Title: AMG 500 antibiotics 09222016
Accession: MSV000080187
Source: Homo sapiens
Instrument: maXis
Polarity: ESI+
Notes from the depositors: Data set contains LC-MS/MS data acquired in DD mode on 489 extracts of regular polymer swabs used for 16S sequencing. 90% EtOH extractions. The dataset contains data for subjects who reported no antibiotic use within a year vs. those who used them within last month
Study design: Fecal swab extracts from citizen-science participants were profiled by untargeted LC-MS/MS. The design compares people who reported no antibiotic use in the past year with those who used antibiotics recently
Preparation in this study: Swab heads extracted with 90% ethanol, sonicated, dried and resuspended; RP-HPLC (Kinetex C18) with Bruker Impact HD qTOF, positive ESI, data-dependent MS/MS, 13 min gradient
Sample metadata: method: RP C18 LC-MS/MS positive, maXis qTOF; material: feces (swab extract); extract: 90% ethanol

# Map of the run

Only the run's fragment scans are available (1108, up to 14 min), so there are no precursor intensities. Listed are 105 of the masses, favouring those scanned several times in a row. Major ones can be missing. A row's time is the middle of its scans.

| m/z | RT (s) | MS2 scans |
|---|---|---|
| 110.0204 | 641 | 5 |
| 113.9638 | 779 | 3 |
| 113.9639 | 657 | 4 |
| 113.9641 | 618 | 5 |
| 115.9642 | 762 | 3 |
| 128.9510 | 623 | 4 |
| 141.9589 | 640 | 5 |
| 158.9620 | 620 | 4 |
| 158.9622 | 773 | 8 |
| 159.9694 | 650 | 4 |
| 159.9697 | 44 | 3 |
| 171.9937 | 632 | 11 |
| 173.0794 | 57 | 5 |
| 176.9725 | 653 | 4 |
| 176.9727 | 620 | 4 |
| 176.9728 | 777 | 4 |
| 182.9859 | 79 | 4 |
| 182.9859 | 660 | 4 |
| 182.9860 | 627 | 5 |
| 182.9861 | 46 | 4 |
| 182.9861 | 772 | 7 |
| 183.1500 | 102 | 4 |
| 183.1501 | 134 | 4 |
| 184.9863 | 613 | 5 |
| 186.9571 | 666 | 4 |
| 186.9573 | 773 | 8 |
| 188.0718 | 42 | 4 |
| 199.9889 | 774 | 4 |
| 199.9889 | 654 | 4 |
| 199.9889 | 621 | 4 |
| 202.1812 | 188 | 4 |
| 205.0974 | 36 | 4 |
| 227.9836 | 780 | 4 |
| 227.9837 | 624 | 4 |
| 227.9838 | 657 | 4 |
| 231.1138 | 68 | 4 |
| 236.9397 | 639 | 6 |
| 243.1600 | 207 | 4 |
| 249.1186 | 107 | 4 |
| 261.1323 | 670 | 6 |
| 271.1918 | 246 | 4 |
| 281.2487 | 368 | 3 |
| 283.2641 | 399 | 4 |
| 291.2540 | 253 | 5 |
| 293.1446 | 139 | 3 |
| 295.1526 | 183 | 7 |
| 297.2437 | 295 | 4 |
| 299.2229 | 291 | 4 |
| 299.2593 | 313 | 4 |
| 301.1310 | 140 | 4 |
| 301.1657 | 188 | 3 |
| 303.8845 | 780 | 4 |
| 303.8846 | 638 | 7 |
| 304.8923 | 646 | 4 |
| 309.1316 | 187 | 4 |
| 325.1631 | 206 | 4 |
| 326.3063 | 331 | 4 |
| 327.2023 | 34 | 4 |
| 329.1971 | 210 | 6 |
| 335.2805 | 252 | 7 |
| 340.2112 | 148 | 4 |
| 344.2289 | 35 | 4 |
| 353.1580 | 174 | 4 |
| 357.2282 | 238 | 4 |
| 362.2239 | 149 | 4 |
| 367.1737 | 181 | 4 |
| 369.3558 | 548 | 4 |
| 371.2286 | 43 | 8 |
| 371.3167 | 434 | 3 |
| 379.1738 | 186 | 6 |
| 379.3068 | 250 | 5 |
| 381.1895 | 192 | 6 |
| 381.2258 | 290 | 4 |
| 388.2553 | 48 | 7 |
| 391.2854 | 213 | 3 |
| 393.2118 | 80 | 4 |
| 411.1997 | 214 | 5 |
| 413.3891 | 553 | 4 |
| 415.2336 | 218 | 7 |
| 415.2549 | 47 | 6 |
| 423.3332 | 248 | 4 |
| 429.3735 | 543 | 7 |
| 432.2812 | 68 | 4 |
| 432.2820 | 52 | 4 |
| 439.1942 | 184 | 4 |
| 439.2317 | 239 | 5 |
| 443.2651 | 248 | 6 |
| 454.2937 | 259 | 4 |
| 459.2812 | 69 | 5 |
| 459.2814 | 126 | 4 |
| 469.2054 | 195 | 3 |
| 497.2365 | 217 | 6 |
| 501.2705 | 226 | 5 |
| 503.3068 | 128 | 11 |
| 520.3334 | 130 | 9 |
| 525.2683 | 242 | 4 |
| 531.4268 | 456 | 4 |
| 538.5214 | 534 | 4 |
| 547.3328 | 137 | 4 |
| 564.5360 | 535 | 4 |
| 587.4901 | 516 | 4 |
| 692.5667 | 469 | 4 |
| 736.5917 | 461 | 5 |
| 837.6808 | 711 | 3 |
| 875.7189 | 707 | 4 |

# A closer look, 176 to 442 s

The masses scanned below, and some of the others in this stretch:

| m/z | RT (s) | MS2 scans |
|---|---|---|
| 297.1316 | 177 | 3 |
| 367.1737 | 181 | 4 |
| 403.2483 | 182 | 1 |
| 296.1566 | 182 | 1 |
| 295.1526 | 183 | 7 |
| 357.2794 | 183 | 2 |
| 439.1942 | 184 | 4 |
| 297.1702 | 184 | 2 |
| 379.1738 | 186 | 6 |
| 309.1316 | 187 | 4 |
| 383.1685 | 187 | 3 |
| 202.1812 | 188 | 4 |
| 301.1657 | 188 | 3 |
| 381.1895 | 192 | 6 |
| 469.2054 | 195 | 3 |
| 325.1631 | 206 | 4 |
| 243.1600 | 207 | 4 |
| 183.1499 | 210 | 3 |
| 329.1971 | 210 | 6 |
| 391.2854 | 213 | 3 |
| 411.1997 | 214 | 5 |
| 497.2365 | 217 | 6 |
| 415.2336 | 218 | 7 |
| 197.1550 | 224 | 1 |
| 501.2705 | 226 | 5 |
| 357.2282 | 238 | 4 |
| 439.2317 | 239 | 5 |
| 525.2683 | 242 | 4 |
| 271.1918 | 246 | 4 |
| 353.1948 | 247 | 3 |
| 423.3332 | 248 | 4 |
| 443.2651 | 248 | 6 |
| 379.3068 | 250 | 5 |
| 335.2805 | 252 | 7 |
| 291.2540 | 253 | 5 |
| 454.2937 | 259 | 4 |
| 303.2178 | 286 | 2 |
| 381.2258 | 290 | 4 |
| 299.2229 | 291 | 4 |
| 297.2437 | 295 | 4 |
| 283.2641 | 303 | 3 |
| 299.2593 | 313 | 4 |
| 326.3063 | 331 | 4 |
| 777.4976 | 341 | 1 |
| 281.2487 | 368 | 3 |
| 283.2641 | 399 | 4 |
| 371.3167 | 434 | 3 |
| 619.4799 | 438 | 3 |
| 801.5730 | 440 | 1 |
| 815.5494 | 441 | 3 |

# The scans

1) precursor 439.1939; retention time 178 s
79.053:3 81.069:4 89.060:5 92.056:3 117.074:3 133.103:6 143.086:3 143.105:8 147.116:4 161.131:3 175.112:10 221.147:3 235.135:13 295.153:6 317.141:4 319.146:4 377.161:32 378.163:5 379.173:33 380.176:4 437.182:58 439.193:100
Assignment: Best ion formula, uncertain: C20H32NaO9+.

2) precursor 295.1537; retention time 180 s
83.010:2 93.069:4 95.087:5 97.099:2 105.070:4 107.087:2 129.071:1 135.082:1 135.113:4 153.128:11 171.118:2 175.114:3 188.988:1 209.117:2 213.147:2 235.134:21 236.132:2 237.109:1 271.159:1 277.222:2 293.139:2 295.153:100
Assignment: Ion C14H24NaO5+, likely [M+Na]+ of C14H24O5; structure open. A better scan would help confirm this.
Peaks:
  295.153 = precursor
  237.109 = C11H18NaO4+ (loss of C3H6O)
  235.134 = C14H19O3+
  213.147 = C10H22NaO3+ (loss of C4H2O2)
  209.117 = C12H17O3+
  171.118 = C13H15+
  153.128 = C10H17O+
  105.070 = C8H9+
  95.087 = C7H11+
  93.069 = C7H9+
  83.010 = C2H4NaO2+

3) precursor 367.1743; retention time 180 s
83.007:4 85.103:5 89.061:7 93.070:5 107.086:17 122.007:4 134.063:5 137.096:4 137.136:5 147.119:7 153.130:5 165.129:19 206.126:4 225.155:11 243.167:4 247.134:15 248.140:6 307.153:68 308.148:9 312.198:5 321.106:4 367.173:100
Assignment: Best ion formula, uncertain: C17H28NaO7+. A better scan would help confirm this.
Peaks:
  367.173 = precursor
  247.134 = C15H19O3+
  165.129 = C11H17O+
  137.096 = C9H13O+
  107.086 = C8H11+
  93.070 = C7H9+

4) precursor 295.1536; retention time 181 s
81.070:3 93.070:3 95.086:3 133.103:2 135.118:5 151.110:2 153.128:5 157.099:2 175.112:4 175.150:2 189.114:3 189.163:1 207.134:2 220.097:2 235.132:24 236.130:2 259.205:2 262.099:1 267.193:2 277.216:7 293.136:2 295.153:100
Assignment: Ion C14H24NaO5+, likely [M+Na]+ of C14H24O5; structure open. A better scan would help confirm this.
Peaks:
  295.153 = precursor
  235.132 = C12H20NaO3+ (loss of C2H4O2)
  175.112 = C12H15O+
  153.128 = C10H17O+
  151.110 = C8H16NaO+
  135.118 = C10H15+
  95.086 = C7H11+
  93.070 = C7H9+
  81.070 = C6H9+

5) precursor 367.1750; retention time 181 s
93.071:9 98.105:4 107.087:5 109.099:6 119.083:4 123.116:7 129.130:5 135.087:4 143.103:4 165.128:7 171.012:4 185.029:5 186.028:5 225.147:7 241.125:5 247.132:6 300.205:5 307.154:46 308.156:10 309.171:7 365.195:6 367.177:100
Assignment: Precursor loses C2H4O2 to 307.154. Low-mass fragments fit 165.128 C11H17O+, 93.071 C7H9+. No formula scored well. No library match.

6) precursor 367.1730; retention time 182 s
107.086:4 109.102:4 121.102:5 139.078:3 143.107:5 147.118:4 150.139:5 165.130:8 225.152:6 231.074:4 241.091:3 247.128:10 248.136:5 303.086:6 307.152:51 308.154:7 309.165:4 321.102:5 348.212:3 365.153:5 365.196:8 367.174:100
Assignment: Best ion formula, uncertain: C17H28NaO7+.
Peaks:
  367.174 = precursor
  307.152 = C15H24NaO5+ (loss of C2H4O2)
  143.107 = C8H15O2+
  121.102 = C9H13+
  109.102 = C8H13+
  107.086 = C8H11+

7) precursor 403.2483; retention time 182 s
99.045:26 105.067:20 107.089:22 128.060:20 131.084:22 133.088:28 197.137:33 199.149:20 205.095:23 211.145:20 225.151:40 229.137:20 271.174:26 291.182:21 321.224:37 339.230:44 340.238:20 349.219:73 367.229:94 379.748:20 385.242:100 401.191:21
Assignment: Ion formula C24H35O5+; adduct and structure open. Some main peaks are unassigned, so the spectrum may be mixed.

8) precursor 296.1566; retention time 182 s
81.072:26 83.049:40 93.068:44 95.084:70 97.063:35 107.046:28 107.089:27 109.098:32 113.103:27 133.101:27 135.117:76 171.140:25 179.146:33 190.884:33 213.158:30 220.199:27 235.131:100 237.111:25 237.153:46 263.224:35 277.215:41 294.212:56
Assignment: No formula scored well. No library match.

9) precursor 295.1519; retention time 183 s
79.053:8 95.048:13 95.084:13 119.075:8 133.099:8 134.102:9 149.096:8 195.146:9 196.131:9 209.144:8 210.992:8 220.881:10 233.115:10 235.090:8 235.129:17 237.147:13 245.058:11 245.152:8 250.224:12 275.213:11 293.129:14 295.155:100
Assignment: Precursor loses C6H10O5 to 133.099. No formula scored well. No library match.

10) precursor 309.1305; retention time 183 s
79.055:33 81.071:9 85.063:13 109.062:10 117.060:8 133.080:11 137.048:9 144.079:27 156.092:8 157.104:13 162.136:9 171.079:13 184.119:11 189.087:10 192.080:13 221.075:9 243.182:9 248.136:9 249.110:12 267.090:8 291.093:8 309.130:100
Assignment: Best ion formula, uncertain: C14H22NaO6+. A better scan would help confirm this.

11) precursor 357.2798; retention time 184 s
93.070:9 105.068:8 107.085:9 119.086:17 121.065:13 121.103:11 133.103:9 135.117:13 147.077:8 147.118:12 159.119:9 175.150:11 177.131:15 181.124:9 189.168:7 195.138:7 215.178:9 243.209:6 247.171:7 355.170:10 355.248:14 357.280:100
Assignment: Ion formula C24H37O2+; adduct and structure open.

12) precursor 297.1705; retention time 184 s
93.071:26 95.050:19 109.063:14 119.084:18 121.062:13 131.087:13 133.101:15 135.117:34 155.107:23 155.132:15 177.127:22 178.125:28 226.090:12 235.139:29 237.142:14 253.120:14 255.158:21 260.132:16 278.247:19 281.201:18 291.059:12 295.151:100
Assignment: Best ion formula, uncertain: C16H25O5+. Some main peaks are unassigned, so the spectrum may be mixed.

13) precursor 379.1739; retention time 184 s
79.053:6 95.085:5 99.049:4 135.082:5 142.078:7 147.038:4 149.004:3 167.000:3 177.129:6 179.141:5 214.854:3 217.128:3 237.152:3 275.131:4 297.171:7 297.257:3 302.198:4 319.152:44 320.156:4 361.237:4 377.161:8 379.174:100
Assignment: Best ion formula, uncertain: C18H28NaO7+.
Peaks:
  379.174 = precursor
  319.152 = C16H24NaO5+ (loss of C2H4O2)
  297.171 = C16H25O5+ (loss of C2H3NaO2)
  179.141 = C10H20NaO+
  142.078 = C11H10+•
  95.085 = C7H11+

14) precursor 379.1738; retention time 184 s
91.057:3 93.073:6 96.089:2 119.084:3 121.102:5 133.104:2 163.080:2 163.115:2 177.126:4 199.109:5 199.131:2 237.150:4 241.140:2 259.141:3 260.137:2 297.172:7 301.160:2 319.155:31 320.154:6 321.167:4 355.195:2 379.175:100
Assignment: Best ion formula, uncertain: C18H28NaO7+.
Peaks:
  379.175 = precursor
  321.167 = C16H26NaO5+ (loss of C2H2O2)
  319.155 = C18H23O5+
  241.140 = C11H22NaO4+
  199.131 = C9H20NaO3+
  199.109 = C12H16NaO+
  177.126 = C10H18NaO+
  121.102 = C9H13+

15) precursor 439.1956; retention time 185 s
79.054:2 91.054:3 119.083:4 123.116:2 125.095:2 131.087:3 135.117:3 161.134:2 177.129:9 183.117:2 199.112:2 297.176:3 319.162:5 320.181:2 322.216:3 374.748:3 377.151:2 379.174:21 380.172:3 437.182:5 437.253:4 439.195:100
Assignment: Best ion formula, uncertain: C20H32NaO9+. A better scan would help confirm this.
Peaks:
  439.195 = precursor
  379.174 = C18H28NaO7+ (loss of C2H4O2)
  199.112 = C14H15O+
  183.117 = C14H15+
  161.134 = C12H17+
  135.117 = C10H15+
  123.116 = C9H15+
  91.054 = C7H7+
  79.054 = C6H7+

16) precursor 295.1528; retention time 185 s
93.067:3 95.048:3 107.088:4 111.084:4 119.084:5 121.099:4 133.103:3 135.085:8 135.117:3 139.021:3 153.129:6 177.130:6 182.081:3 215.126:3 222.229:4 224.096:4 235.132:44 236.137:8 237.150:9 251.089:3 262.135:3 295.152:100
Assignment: Best ion formula, uncertain: C14H24NaO5+.
Peaks:
  295.152 = precursor
  251.089 = C11H16NaO5+ (loss of C3H8)
  235.132 = C14H19O3+
  215.126 = C9H20NaO4+ (loss of C5H4O)
  135.117 = C10H15+
  95.048 = C4H8NaO+

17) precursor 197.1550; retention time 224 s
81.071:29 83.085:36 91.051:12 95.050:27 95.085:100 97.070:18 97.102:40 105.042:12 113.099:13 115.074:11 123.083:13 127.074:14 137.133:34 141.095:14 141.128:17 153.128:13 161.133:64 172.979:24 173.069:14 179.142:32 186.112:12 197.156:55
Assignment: Precursor loses 2 H2O to 161.133, C2H4O2 to 137.133. Low-mass fragments fit 153.128 C10H17O+, 141.128 C9H17O+, 137.133 C10H17+, 95.085 C7H11+, 95.050 C6H7O+, 83.085 C6H11+, 81.071 C6H9+. No formula scored well. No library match.

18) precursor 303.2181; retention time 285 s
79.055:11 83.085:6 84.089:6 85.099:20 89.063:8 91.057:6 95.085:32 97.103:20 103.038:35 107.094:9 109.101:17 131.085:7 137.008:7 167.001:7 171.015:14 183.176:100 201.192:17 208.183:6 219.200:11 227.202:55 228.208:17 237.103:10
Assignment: Ion formula C16H31O5+; adduct and structure open. A better scan would help confirm this.

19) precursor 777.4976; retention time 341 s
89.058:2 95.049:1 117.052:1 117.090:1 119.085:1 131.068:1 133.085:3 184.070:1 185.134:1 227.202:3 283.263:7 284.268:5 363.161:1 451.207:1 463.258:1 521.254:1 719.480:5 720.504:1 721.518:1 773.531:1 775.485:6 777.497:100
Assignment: Low-mass fragments fit 119.085 C9H11+. No formula scored well. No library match.

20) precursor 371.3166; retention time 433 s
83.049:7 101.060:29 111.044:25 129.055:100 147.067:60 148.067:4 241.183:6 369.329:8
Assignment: [M+H]+ of C22H42O4, probably Di(2-ethylhexyl) adipate, CCCCC(CC)COC(=O)CCCCC(=O)OCC(CC)CCCC. Likely class: Fatty Acyls.
Chance of each structure for C22H42O4 [M+H]+:
  Di(2-ethylhexyl) adipate, CCCCC(CC)COC(=O)CCCCC(=O)OCC(CC)CCCC 0.84
  none of these 0.16
Peaks:
  129.055 = C6H9O3+
  111.044 = C6H7O2+
  101.060 = C5H9O2+
  83.049 = C5H7O+

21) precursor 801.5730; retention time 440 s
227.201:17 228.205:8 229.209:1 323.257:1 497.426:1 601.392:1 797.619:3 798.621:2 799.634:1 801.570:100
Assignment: Ion C42H82NaO12+, likely [M+Na]+ of C42H82O12; structure open. Likely class: Glycerolipids.
Chance of each structure for C42H82O12 [M+Na]+:
  CCCCCCCCCCCC(=O)OCCOCCOCCOCCOCCOCCOCCOCCOCCOC(=O)CCCCCCCCCCC 0.39
  none of these 0.61
Peaks:
  801.570 = precursor
  601.392 = C30H58NaO10+
  227.201 = C14H27O2+

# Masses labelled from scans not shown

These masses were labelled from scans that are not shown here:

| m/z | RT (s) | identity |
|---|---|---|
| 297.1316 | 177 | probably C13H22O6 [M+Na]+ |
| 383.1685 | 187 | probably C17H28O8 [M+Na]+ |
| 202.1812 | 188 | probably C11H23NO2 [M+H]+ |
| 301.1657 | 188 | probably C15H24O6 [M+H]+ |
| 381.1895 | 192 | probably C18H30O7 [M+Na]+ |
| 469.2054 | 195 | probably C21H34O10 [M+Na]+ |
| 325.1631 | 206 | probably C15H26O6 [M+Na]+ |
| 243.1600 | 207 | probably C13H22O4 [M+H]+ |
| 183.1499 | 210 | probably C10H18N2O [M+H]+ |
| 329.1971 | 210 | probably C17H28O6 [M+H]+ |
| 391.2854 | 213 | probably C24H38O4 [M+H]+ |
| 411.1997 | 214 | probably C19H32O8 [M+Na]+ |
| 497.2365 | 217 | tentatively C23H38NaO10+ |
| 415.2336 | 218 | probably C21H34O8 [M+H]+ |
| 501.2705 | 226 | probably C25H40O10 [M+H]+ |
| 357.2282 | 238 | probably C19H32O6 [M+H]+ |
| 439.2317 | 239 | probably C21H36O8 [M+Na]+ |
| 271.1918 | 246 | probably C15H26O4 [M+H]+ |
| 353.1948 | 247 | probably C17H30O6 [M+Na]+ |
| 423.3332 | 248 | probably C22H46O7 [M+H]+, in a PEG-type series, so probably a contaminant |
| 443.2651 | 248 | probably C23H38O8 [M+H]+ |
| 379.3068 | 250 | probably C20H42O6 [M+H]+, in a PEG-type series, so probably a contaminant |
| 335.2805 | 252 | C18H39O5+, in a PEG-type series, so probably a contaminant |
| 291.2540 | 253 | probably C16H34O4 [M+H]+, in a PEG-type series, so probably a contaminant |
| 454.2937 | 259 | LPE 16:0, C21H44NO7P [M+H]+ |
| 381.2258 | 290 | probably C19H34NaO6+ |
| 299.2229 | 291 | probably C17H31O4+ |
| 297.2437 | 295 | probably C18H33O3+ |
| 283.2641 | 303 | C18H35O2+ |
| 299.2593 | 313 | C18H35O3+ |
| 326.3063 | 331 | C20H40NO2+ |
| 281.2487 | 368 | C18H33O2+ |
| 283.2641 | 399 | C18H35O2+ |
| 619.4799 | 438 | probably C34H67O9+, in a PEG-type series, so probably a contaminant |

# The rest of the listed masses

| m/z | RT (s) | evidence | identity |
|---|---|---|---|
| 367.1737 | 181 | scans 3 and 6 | tentatively C17H28NaO7+ |
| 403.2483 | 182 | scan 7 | probably C24H35O5+ (the spectrum may be mixed) |
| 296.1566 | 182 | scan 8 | not assigned |
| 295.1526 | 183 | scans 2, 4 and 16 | probably C14H24O5 [M+Na]+ |
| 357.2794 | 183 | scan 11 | probably C24H37O2+ |
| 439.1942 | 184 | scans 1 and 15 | tentatively C20H32NaO9+ |
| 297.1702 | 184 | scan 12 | tentatively C16H25O5+ (the spectrum may be mixed) |
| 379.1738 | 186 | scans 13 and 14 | tentatively C18H28NaO7+ |
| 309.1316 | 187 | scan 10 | tentatively C14H22NaO6+ |
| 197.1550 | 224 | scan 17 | not assigned |
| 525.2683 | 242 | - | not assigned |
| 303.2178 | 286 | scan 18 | probably C16H31O5+ |
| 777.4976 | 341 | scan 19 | not assigned |
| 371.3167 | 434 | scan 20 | likely Di(2-ethylhexyl) adipate, C22H42O4 [M+H]+, usually a lab contaminant |
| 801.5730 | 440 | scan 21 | probably C42H82O12 [M+Na]+ |
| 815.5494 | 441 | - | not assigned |